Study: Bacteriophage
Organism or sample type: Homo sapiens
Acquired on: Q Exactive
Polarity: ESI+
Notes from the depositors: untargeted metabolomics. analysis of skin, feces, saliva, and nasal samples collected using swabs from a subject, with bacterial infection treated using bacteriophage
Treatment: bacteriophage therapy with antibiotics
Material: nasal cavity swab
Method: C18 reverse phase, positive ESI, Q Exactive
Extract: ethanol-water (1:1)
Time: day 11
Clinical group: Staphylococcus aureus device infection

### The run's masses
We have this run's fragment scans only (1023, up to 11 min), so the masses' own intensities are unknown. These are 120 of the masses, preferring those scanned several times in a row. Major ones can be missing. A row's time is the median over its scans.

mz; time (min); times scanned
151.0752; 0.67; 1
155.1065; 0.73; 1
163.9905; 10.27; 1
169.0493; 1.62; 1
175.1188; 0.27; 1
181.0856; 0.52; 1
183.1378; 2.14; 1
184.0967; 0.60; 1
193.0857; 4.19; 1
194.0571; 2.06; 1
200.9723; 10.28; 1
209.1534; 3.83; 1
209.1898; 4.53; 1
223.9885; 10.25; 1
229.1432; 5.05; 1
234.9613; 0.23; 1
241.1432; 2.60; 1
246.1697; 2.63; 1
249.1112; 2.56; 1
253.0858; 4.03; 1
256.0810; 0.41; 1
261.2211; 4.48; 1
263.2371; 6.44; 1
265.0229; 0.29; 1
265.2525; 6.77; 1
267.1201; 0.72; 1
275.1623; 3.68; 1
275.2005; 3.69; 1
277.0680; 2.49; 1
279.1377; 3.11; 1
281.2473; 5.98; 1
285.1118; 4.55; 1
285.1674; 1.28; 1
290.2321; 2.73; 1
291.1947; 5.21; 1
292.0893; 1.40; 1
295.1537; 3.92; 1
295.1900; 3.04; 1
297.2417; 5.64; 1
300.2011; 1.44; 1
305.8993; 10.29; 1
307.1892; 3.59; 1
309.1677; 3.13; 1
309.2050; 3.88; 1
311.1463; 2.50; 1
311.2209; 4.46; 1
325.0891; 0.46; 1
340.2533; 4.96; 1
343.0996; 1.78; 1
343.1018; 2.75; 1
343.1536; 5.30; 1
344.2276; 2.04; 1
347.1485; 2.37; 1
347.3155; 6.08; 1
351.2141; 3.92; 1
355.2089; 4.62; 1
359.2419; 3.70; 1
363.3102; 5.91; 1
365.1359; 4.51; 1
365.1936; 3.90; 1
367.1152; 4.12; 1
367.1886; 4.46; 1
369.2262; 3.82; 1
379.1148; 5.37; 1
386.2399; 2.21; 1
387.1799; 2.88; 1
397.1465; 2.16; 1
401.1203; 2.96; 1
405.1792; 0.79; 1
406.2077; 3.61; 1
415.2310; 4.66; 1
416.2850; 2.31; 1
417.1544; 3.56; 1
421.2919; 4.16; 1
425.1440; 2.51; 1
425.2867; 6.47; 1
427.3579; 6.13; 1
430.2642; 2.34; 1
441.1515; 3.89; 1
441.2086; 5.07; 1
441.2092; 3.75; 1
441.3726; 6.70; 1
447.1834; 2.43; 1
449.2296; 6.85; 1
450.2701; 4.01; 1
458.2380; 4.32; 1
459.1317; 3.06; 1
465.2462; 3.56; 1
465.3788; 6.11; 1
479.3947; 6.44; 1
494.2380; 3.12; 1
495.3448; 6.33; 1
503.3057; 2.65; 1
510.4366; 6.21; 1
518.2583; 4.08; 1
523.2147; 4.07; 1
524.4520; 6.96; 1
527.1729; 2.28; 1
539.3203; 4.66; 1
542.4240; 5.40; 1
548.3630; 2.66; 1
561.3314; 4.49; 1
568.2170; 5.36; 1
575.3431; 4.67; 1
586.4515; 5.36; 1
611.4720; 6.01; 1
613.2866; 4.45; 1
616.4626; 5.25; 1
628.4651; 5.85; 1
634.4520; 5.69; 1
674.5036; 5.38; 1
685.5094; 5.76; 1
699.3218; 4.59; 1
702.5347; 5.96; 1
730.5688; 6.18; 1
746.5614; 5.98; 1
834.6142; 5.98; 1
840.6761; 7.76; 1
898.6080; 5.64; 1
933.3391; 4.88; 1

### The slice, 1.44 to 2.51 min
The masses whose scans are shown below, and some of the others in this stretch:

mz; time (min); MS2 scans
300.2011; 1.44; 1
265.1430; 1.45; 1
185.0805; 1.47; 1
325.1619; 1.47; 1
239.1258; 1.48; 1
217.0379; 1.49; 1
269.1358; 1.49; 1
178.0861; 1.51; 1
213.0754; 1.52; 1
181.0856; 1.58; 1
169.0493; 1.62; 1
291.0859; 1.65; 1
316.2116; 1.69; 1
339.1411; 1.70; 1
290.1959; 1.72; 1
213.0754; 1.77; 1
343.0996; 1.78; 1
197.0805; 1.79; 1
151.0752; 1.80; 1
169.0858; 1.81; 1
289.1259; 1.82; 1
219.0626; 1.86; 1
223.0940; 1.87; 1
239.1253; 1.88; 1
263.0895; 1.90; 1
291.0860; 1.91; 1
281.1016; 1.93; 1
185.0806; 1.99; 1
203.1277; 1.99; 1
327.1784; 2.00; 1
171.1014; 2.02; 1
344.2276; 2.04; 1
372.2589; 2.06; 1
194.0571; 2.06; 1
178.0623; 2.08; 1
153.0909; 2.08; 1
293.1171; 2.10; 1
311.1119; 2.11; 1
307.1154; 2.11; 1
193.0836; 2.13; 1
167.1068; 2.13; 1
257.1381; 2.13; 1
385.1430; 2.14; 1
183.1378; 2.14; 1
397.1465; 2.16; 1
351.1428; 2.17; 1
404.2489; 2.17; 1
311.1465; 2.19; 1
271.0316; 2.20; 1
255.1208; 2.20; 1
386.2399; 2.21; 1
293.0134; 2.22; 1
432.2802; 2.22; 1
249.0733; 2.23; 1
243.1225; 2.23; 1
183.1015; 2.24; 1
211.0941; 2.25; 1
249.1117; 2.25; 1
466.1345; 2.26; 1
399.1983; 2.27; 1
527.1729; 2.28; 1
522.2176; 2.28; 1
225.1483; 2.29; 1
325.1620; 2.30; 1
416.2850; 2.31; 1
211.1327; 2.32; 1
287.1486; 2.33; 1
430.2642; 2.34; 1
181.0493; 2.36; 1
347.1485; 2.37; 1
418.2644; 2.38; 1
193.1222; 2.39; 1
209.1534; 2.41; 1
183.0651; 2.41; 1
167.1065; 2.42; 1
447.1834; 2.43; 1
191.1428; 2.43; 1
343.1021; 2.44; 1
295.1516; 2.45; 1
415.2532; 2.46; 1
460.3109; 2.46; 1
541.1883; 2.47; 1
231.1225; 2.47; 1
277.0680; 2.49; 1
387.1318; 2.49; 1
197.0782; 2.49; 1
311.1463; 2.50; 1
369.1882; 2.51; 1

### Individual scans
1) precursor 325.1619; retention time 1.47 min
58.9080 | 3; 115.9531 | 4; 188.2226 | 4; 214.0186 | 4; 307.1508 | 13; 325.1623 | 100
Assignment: Tentative composition C15H26NaO6+.

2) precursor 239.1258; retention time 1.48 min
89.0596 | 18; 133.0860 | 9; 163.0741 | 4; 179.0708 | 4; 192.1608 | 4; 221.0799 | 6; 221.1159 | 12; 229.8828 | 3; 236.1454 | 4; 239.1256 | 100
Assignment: Tentative composition C11H20NaO4+. A better scan would help confirm this.

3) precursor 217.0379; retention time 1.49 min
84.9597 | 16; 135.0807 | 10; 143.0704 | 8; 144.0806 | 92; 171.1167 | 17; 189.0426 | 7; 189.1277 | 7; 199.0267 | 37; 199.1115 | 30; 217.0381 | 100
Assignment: Mass differences fit H2O to 199.0267.

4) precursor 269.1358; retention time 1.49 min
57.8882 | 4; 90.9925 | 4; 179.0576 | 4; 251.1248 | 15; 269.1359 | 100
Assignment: Tentative composition C12H22NaO5+.
Peak assignments: 251.1248 C12H20NaO4+ (H2O lost); 269.1359 C12H22NaO5+ precursor

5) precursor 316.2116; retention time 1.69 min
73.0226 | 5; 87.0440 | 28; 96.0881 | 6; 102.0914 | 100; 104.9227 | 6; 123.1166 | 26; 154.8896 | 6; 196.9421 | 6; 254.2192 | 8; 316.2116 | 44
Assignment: C16H30NO5+; most likely C16H29NO5 as [M+H]+. No structure assigned.
Peak assignments: 87.0440 C4H7O2+; 102.0914 C5H12NO+; 123.1166 C9H15+; 316.2116 C16H30NO5+ precursor

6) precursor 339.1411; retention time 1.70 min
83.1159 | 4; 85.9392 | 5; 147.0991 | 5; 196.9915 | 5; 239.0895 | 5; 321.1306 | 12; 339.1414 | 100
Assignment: Tentative composition C15H24NaO7+.

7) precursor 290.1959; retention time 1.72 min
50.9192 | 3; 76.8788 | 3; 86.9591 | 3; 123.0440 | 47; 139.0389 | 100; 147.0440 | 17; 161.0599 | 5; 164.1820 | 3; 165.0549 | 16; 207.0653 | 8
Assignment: Not annotated.

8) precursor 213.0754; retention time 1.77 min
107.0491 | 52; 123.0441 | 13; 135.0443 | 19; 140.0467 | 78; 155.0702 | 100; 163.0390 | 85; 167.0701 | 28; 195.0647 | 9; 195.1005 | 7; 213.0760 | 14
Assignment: [M+H]+ of C10H12O5, probably Danielone, COc1cc(C(=O)CO)cc(OC)c1O. Class: Organooxygen compounds.
Possible structures for C10H12O5 [M+H]+ (probability): Danielone, COc1cc(C(=O)CO)cc(OC)c1O 0.75; other 0.25
Peak assignments: 107.0491 C7H7O+; 123.0441 C7H7O2+ (C3H6O3 lost); 135.0443 C8H7O2+ methylenedioxybenzyl or methoxybenzoyl; 140.0467 C7H8O3+•; 155.0702 C8H11O3+ (piece *c1cc(OC)c(O)c(OC)c1); 163.0390 C9H7O3+; 167.0701 C9H11O3+ (CH2O2 lost); 195.0647 C10H11O4+ (H2O lost); 213.0760 C10H13O5+ precursor

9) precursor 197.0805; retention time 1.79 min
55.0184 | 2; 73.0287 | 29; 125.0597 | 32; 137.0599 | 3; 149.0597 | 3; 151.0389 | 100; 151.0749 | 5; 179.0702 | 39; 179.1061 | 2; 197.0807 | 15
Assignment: Tentatively beta-Hydroxypropiovanillone, COc1cc(C(=O)CCO)ccc1O (C10H12O4, [M+H]+). Class: Organooxygen compounds.
Possible structures for C10H12O4 [M+H]+ (probability): beta-Hydroxypropiovanillone, COc1cc(C(=O)CCO)ccc1O 0.58; 3-hydroxy-1-(3-hydroxy-4-methoxyphenyl)propan-1-one, COc1ccc(C(=O)CCO)cc1O 0.03; other 0.39
Peak assignments: 73.0287 C3H5O2+; 125.0597 C7H9O2+ (C3H4O2 lost); 151.0389 C8H7O3+ (C2H6O lost); 151.0749 C9H11O2+ (CH2O2 lost); 179.0702 C10H11O3+ (H2O lost); 197.0807 C10H13O4+ precursor

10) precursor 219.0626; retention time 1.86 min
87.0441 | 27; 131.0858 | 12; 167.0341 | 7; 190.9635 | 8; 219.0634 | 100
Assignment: Appears at about the same time as scan 9, and the two masses fit one molecule, C10H12O4, as [M+H]+ there and [M+Na]+ here. So this ion is probably C10H12NaO4+.
Possible structures for C10H12O4 [M+Na]+ (probability): Xanthoxylin, COc1cc(O)c(C(C)=O)c(OC)c1 0.30; 2-(3-hydroxyphenoxy)ethyl acetate, CC(=O)OCCOc1cccc(O)c1 0.06; other 0.64
Peak assignments: 87.0441 C4H7O2+; 167.0341 C8H7O4+ (C2H5Na lost); 219.0634 C10H12NaO4+ precursor

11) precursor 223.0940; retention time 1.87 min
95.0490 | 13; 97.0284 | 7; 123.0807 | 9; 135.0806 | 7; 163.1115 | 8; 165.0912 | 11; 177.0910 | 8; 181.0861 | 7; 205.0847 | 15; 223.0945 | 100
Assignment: C10H16NaO4+; most likely C10H16O4 as [M+Na]+. No structure assigned.
Peak assignments: 95.0490 C6H7O+; 97.0284 C5H5O2+; 123.0807 C8H11O+; 135.0806 C9H11O+; 165.0912 C10H13O2+; 181.0861 C10H13O3+; 223.0945 C10H16NaO4+ precursor

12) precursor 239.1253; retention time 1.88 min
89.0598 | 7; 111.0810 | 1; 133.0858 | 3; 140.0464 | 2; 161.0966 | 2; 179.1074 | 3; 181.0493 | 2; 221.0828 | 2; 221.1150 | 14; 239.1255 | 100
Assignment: C11H20NaO4+; most likely C11H20O4 as [M+Na]+. No structure assigned. A better scan would help confirm this.
Peak assignments: 89.0598 C4H9O2+; 111.0810 C7H11O+; 133.0858 C6H13O3+; 161.0966 C11H13O+; 179.1074 C11H15O2+; 221.1150 C11H18NaO3+ (H2O lost); 239.1255 C11H20NaO4+ precursor

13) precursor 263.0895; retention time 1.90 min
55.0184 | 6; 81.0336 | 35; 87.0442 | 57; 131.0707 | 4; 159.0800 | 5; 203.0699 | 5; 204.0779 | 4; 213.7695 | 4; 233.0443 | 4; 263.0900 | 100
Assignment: Low-mass fragments fit 159.0800 C11H11O+, 131.0707 C6H11O3+, 87.0442 C4H7O2+, 81.0336 C5H5O+.

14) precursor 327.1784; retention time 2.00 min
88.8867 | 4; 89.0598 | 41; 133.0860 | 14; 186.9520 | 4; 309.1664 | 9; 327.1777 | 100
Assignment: Tentative composition C15H28NaO6+. A better scan would help confirm this.
Peak assignments: 89.0598 C4H9O2+; 133.0860 C6H13O3+; 309.1664 C15H26NaO5+ (H2O lost); 327.1777 C15H28NaO6+ precursor

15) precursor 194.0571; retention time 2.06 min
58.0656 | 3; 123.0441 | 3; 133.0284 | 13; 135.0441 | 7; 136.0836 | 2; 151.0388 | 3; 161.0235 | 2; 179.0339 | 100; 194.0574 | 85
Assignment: Probably not a sample metabolite as such: calcium adduct ion, CaC4H14N2O4+.

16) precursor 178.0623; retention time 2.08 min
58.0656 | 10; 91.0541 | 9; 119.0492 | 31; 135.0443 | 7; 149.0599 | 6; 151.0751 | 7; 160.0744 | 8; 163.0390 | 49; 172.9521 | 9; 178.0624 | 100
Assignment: Probably not a sample metabolite as such: calcium adduct ion, CaC4H14N2O3+.

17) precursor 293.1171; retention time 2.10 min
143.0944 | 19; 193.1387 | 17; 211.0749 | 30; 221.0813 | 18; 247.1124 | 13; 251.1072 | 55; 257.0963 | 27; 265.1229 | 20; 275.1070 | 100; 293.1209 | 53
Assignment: Mass differences fit H2O to 275.1070, CO to 265.1229, 2 H2O to 257.0963, C2H2O to 251.1072. Ranked ion formulas (unconfirmed): C19H17O3+ 0.97. Assuming C19H17O3+: assigned ions: 275.1070 C19H15O2+, 265.1229 C18H17O2+, 257.0963 C19H13O+, 251.1072 C17H15O2+, 247.1124 C18H15O+, 211.0749 C14H11O2+.

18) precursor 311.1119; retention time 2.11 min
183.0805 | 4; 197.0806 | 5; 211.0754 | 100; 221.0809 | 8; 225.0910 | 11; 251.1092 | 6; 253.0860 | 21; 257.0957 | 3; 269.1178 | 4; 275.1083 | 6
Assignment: Tentative composition C15H19O7+.
Peak assignments: 197.0806 C10H13O4+; 211.0754 C14H11O2+; 221.0809 C12H13O4+ (C3H6O3 lost)

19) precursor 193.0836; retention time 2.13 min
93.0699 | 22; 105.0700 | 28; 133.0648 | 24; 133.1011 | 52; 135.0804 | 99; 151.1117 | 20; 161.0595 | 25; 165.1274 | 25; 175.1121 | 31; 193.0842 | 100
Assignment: C9H14NaO3+; most likely C9H14O3 as [M+Na]+. No structure assigned.
Peak assignments: 93.0699 C7H9+; 105.0700 C8H9+; 133.0648 C9H9O+; 135.0804 C9H11O+; 193.0842 C9H14NaO3+ precursor

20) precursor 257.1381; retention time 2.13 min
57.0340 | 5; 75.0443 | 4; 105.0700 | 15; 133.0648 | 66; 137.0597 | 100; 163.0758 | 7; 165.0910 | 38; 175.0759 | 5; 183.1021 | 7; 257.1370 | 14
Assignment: Tentatively 2-[4-(3-Hydroxypropyl)-2-methoxyphenoxy]-1,3-propanediol, COc1cc(CCCO)ccc1OC(CO)CO (C13H20O5, [M+H]+).
Possible structures for C13H20O5 [M+H]+ (probability): 2-[4-(3-Hydroxypropyl)-2-methoxyphenoxy]-1,3-propanediol, COc1cc(CCCO)ccc1OC(CO)CO 0.65; other 0.35
Peak assignments: 57.0340 C3H5O+; 75.0443 C3H7O2+; 105.0700 C8H9+; 133.0648 C9H9O+; 137.0597 C8H9O2+; 163.0758 C10H11O2+; 165.0910 C10H13O2+ (C3H8O3 lost); 175.0759 C11H11O2+; 183.1021 C10H15O3+ (C3H6O2 lost); 257.1370 C13H21O5+ precursor

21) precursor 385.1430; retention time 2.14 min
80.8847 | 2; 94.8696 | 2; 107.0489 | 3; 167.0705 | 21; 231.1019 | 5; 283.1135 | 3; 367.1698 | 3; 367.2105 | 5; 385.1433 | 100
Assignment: Ranked ion formulas (unconfirmed): C25H21O4+ 0.53. The first would be C25H20O4 as [M+H]+. Assuming C25H21O4+: assigned product ions: 231.1019 C14H15O3+, 167.0705 C9H11O3+, 107.0489 C7H7O+.

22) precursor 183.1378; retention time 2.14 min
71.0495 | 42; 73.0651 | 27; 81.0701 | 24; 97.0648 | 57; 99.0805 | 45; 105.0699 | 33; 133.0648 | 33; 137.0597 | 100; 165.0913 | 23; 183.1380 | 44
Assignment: C11H19O2+; most likely C11H18O2 as [M+H]+. No structure assigned.
Peak assignments: 71.0495 C4H7O+; 73.0651 C4H9O+; 81.0701 C6H9+; 97.0648 C6H9O+ (C5H10O lost); 99.0805 C6H11O+ (C5H8O lost); 105.0699 C8H9+; 183.1380 C11H19O2+ precursor

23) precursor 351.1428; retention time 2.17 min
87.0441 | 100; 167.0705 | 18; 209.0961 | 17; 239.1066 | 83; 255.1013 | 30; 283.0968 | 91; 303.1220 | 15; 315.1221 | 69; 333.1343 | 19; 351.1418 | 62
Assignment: Tentative composition C18H23O7+. This ion alone may not settle the call.
Peak assignments: 87.0441 C4H7O2+; 167.0705 C9H11O3+; 209.0961 C15H13O+; 239.1066 C16H15O2+; 255.1013 C16H15O3+; 283.0968 C17H15O4+; 303.1220 C17H19O5+ (CH4O2 lost); 315.1221 C18H19O5+ (2 H2O lost); 351.1418 C18H23O7+ precursor

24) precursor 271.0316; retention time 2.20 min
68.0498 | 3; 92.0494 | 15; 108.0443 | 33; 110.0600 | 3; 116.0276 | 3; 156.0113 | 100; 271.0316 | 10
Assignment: Level 2: sulfamethizole | C9H10N4O2S2 | [M+H]+ | c1cc(N)ccc1S(=O)(=O)Nc1nnc(C)s1.
Peak assignments: 92.0494 C6H6N+ (piece *c1ccc(N)cc1); 108.0443 C6H6NO+; 110.0600 C6H8NO+; 116.0276 C3H6N3S+; 156.0113 C6H6NO2S+ (piece *S(=O)(=O)c1ccc(N)cc1); 271.0316 C9H11N4O2S2+ precursor

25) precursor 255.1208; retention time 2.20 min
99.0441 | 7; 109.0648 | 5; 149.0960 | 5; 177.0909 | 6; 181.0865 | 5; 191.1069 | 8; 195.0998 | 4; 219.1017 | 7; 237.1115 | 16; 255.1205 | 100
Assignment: Mass differences fit H2O to 237.1115, C2H4O2 to 195.0998. Low-mass fragments fit 149.0960 C10H13O+, 109.0648 C7H9O+, 99.0441 C5H7O2+.

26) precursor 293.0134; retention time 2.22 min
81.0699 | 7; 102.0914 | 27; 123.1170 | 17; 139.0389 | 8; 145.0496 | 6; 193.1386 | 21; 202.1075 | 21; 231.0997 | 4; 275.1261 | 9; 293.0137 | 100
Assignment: Appears at about the same time as scan 24, and together they fit one molecule, C9H10N4O2S2, as [M+H]+ there and [M+Na]+ here. The ion is then C9H10N4NaO2S2+.

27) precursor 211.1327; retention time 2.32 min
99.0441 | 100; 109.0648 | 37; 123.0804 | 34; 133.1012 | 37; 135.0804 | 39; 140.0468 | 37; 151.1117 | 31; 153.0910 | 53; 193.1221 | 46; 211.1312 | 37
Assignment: Ion formula C12H19O3+; adduct and structure open.
Peak assignments: 99.0441 C5H7O2+; 109.0648 C7H9O+; 123.0804 C8H11O+ (C4H8O2 lost); 133.1012 C10H13+ (C2H6O3 lost); 135.0804 C9H11O+ (C3H8O2 lost); 140.0468 C7H8O3+•; 151.1117 C10H15O+ (C2H4O2 lost); 153.0910 C9H13O2+ (C3H6O lost); 193.1221 C12H17O2+ (H2O lost); 211.1312 C12H19O3+ precursor

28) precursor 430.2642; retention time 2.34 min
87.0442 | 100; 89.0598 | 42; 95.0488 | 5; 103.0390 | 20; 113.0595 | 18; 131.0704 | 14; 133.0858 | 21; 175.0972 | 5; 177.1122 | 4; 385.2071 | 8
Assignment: C18H40NO10+; most likely C18H36O10 as [M+NH4]+. No structure assigned.
Possible structures for C18H36O10 [M+NH4]+ (probability): CC(=O)OCCOCCOCCOCCOCCOCCOCCOCCO (in silico) 0.19; OCCOCCOCCOC=COCCOCCOCCOCCOCCO 0.04; other 0.77
Peak assignments: 87.0442 C4H7O2+; 89.0598 C4H9O2+; 95.0488 C6H7O+; 103.0390 C4H7O3+; 113.0595 C6H9O2+; 131.0704 C6H11O3+; 133.0858 C6H13O3+; 175.0972 C8H15O4+; 177.1122 C8H17O4+; 385.2071 C16H33O10+ (C2H7N lost)

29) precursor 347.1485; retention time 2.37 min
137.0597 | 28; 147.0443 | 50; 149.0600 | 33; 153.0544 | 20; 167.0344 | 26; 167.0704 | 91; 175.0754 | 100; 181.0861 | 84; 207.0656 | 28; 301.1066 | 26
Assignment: Ion formula C19H23O6+; adduct and structure open.
Peak assignments: 137.0597 C8H9O2+; 147.0443 C9H7O2+; 149.0600 C9H9O2+; 153.0544 C8H9O3+; 167.0344 C8H7O4+; 167.0704 C9H11O3+; 175.0754 C11H11O2+; 181.0861 C10H13O3+; 207.0656 C11H11O4+; 301.1066 C17H17O5+ (C2H6O lost)

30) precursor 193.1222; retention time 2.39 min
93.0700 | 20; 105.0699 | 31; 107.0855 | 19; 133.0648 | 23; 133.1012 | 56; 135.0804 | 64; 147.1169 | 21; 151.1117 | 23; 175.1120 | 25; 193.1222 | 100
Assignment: Ion formula C12H17O2+; adduct and structure open.
Possible structures for C12H18O3 [M+H-H2O]+ (probability): Jasmonic acid, CCC=CCC1C(=O)CCC1CC(=O)O 0.11; other 0.89
Peak assignments: 93.0700 C7H9+; 105.0699 C8H9+ (C4H8O2 lost); 107.0855 C8H11+ (C4H6O2 lost); 133.0648 C9H9O+ (C3H8O lost); 133.1012 C10H13+ (C2H4O2 lost); 135.0804 C9H11O+ (C3H6O lost); 147.1169 C11H15+ (CH2O2 lost); 151.1117 C10H15O+ (C2H2O lost); 175.1120 C12H15O+ (H2O lost); 193.1222 C12H17O2+ precursor

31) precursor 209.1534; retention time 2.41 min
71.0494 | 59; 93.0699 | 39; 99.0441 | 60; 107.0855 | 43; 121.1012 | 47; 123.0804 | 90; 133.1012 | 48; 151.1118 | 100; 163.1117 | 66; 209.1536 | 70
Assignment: C13H21O2+; most likely C13H20O2 as [M+H]+. No structure assigned.
Possible structures for C13H20O2 [M+H]+ (probability): CC(=O)C=CC12OC1(C)CCCC2(C)C 0.15; 3,5,5-trimethyl-4-(3-oxobutyl)cyclohex-2-en-1-one, CC(=O)CCC1C(C)=CC(=O)CC1(C)C 0.09; other 0.76
Peak assignments: 71.0494 C4H7O+; 93.0699 C7H9+; 99.0441 C5H7O2+; 107.0855 C8H11+; 121.1012 C9H13+ (C4H8O2 lost); 123.0804 C8H11O+ (C5H10O lost); 133.1012 C10H13+ (C3H8O2 lost); 151.1118 C10H15O+ (C3H6O lost); 163.1117 C11H15O+ (C2H6O lost); 209.1536 C13H21O2+ precursor

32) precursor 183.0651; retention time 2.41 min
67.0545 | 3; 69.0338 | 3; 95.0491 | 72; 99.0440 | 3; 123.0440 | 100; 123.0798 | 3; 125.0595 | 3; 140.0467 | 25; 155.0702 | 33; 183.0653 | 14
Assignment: Level 2: Syringaldehyde | C9H10O4 | [M+H]+ | COc1cc(C=O)cc(OC)c1O. Class: Benzenoids / Phenols.
Peak assignments: 67.0545 C5H7+; 95.0491 C6H7O+ (C3H4O3 lost); 123.0440 C7H7O2+ (C2H4O2 lost); 140.0467 C7H8O3+•; 155.0702 C8H11O3+ (CO lost); 183.0653 C9H11O4+ precursor

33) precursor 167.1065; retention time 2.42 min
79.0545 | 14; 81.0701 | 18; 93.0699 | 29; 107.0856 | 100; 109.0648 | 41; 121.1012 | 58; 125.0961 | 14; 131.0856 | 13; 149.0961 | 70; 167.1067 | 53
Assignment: Ion formula C10H15O2+; adduct and structure open.
Peak assignments: 79.0545 C6H7+ (C4H8O2 lost); 81.0701 C6H9+ (C4H6O2 lost); 93.0699 C7H9+ (C3H6O2 lost); 107.0856 C8H11+ (C2H4O2 lost); 109.0648 C7H9O+ (C3H6O lost); 121.1012 C9H13+ (CH2O2 lost); 125.0961 C8H13O+ (C2H2O lost); 131.0856 C10H11+ (2 H2O lost); 149.0961 C10H13O+ (H2O lost); 167.1067 C10H15O2+ precursor

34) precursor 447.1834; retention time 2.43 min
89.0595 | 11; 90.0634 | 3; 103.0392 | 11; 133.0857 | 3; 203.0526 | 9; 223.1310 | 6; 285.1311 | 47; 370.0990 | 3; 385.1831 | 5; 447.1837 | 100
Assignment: C18H32NaO11+; most likely C18H32O11 as [M+Na]+. No structure assigned.
Peak assignments: 89.0595 C4H9O2+; 103.0392 C4H7O3+; 133.0857 C6H13O3+; 203.0526 C6H12NaO6+; 223.1310 C11H20NaO3+; 285.1311 C12H22NaO6+; 385.1831 C17H30NaO8+ (CH2O3 lost); 447.1837 C18H32NaO11+ precursor

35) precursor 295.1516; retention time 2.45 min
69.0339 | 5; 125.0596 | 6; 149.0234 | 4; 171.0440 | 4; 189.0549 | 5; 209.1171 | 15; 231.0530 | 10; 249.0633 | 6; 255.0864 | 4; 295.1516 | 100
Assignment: Ion formula C14H24NaO5+; adduct and structure open. This ion alone may not settle the call.
Peak assignments: 69.0339 C4H5O+; 125.0596 C7H9O2+; 209.1171 C12H17O3+; 295.1516 C14H24NaO5+ precursor

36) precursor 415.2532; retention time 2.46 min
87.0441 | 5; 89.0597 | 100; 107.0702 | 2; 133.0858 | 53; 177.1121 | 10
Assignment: Ion formula C18H39O10+; adduct and structure open. Class: Organooxygen compounds.
Peak assignments: 87.0441 C4H7O2+; 89.0597 C4H9O2+; 133.0858 C6H13O3+; 177.1121 C8H17O4+

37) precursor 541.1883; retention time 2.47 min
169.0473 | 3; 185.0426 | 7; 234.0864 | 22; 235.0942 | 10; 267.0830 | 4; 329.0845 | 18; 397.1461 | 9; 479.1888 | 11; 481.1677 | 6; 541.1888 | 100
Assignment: C23H34NaO13+; most likely C23H34O13 as [M+Na]+. No structure assigned. Class: Saccharolipids.
Possible structures for C23H34O13 [M+Na]+ (probability): COc1cc(CCCO)cc(OC)c1OC1OC(COC(=O)CC(C)(O)CC(=O)O)C(O)C(O)C1O (in silico) 0.21; other 0.79
Peak assignments: 169.0473 C6H10NaO4+; 185.0426 C6H10NaO5+; 234.0864 C11H15NaO4+•; 235.0942 C11H16NaO4+; 267.0830 C11H16NaO6+; 329.0845 C12H18NaO9+; 397.1461 C17H26NaO9+; 479.1888 C22H32NaO10+ (CH2O3 lost); 481.1677 C21H30NaO11+ (C2H4O2 lost); 541.1888 C23H34NaO13+ precursor

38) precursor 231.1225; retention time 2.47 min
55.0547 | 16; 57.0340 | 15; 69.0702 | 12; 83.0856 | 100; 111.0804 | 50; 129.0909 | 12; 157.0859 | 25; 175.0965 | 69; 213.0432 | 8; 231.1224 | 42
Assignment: Ion formula C11H19O5+; adduct and structure open.
Possible structures for C11H18O5 [M+H]+ (probability): 8-(oxiran-2-ylmethoxy)-8-oxooctanoic acid, O=C(O)CCCCCCC(=O)OCC1CO1 0.24; O=C1CCCCCCC(=O)OC(CO)CO1 (in silico) 0.03; other 0.73
Peak assignments: 55.0547 C4H7+; 57.0340 C3H5O+; 69.0702 C5H9+; 83.0856 C6H11+; 111.0804 C7H11O+; 129.0909 C7H13O2+; 157.0859 C8H13O3+ (C3H6O2 lost); 175.0965 C8H15O4+ (C3H4O lost); 231.1224 C11H19O5+ precursor

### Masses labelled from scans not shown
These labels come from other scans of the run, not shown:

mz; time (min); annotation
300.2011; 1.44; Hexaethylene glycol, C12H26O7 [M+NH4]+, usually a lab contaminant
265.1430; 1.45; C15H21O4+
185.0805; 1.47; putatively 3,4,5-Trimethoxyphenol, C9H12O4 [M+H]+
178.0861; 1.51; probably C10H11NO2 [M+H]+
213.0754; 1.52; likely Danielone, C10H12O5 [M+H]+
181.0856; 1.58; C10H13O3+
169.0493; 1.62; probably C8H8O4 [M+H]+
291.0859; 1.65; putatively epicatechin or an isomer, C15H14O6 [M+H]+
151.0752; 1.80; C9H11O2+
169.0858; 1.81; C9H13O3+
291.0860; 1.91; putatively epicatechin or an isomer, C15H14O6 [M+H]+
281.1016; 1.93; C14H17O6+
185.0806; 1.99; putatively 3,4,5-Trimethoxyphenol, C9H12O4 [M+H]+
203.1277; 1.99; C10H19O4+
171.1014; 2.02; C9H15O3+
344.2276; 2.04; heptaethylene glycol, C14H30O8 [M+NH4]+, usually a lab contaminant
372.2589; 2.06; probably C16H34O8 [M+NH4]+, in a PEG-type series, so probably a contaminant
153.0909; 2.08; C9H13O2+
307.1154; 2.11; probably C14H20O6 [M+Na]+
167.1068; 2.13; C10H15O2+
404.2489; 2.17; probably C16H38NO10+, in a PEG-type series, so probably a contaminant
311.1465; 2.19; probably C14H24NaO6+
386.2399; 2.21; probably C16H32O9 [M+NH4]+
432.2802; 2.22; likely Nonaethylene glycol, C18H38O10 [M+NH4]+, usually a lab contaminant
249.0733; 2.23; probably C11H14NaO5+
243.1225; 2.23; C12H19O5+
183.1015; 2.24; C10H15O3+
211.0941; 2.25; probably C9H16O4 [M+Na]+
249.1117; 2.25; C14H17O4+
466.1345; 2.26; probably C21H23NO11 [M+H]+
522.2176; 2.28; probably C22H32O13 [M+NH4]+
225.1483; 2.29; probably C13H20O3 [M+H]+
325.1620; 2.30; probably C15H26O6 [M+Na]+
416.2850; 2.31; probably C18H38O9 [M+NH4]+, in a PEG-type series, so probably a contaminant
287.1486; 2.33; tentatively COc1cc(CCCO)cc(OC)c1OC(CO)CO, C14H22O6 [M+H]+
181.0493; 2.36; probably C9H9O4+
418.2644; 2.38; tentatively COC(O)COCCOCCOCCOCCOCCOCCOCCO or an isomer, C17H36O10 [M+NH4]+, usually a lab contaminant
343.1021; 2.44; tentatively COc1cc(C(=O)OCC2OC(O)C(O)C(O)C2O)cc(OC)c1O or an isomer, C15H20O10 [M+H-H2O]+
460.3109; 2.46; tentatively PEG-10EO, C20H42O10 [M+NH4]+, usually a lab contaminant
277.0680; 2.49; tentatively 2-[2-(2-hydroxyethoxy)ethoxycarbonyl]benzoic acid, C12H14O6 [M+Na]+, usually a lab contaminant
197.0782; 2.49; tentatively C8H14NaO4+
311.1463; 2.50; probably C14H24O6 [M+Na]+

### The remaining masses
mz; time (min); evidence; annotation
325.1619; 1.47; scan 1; tentatively C15H26NaO6+
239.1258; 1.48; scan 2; tentatively C11H20NaO4+
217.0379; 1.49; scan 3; unlabelled
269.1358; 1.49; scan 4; tentatively C12H22NaO5+
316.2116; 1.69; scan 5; probably C16H29NO5 [M+H]+
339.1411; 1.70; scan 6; tentatively C15H24NaO7+
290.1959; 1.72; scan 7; unlabelled
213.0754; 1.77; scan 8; likely Danielone, C10H12O5 [M+H]+
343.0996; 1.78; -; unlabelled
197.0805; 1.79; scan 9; tentatively beta-Hydroxypropiovanillone, C10H12O4 [M+H]+
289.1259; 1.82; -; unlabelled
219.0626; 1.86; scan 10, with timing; probably [M+Na]+ of the molecule that gives 197.0805 (tentatively beta-Hydroxypropiovanillone)
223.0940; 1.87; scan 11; probably C10H16O4 [M+Na]+
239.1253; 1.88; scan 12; probably C11H20O4 [M+Na]+
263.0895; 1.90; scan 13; unlabelled
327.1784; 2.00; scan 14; tentatively C15H28NaO6+
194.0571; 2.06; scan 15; probably a calcium adduct ion
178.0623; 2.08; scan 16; probably a calcium adduct ion
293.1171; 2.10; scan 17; unlabelled
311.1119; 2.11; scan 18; tentatively C15H19O7+
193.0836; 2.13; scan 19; probably C9H14O3 [M+Na]+
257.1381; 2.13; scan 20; tentatively 2-[4-(3-Hydroxypropyl)-2-methoxyphenoxy]-1,3-propanediol, C13H20O5 [M+H]+
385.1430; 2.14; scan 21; unlabelled
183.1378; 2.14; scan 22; probably C11H18O2 [M+H]+
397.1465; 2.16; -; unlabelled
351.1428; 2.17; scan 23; tentatively C18H23O7+
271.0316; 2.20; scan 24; putatively sulfamethizole, C9H10N4O2S2 [M+H]+, often an added standard
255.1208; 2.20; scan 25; unlabelled
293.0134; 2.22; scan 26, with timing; probably [M+Na]+ of the molecule that gives 271.0316 (putatively sulfamethizole), often an added standard
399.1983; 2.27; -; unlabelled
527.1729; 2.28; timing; probably [M+Na]+ of the molecule that gives 522.2176 (C22H32O13)
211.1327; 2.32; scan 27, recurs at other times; C12H19O3+ (perhaps background, or a peak's tail)
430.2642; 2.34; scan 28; probably C18H36O10 [M+NH4]+
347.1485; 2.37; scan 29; C19H23O6+
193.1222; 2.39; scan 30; C12H17O2+
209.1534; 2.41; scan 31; probably C13H20O2 [M+H]+
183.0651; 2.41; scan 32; putatively Syringaldehyde, C9H10O4 [M+H]+
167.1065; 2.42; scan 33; C10H15O2+
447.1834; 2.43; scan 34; probably C18H32O11 [M+Na]+
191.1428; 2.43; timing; probably [M+H-H2O]+ of the molecule that gives 209.1534 (C13H20O2)
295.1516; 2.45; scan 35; probably C14H24NaO5+
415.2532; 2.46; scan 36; C18H39O10+, in a PEG-type series, so probably a contaminant
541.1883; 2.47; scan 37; probably C23H34O13 [M+Na]+
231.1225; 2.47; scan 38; C11H19O5+
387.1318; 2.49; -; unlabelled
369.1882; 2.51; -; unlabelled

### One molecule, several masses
- At 1.79 min, 2 masses probably come from one molecule, tentatively beta-Hydroxypropiovanillone (C10H12O4): 197.0805 [M+H]+ and 219.0626 [M+Na]+.
- At 2.20 min, 2 masses probably come from one molecule, putatively sulfamethizole (C9H10N4O2S2), often an added standard: 271.0316 [M+H]+ and 293.0134 [M+Na]+.
- At 2.28 min, 2 masses probably come from one molecule, C22H32O13: 522.2176 [M+NH4]+ and 527.1729 [M+Na]+.
- At 2.41 min, 2 masses probably come from one molecule, C13H20O2: 209.1534 [M+H]+ and 191.1428 [M+H-H2O]+.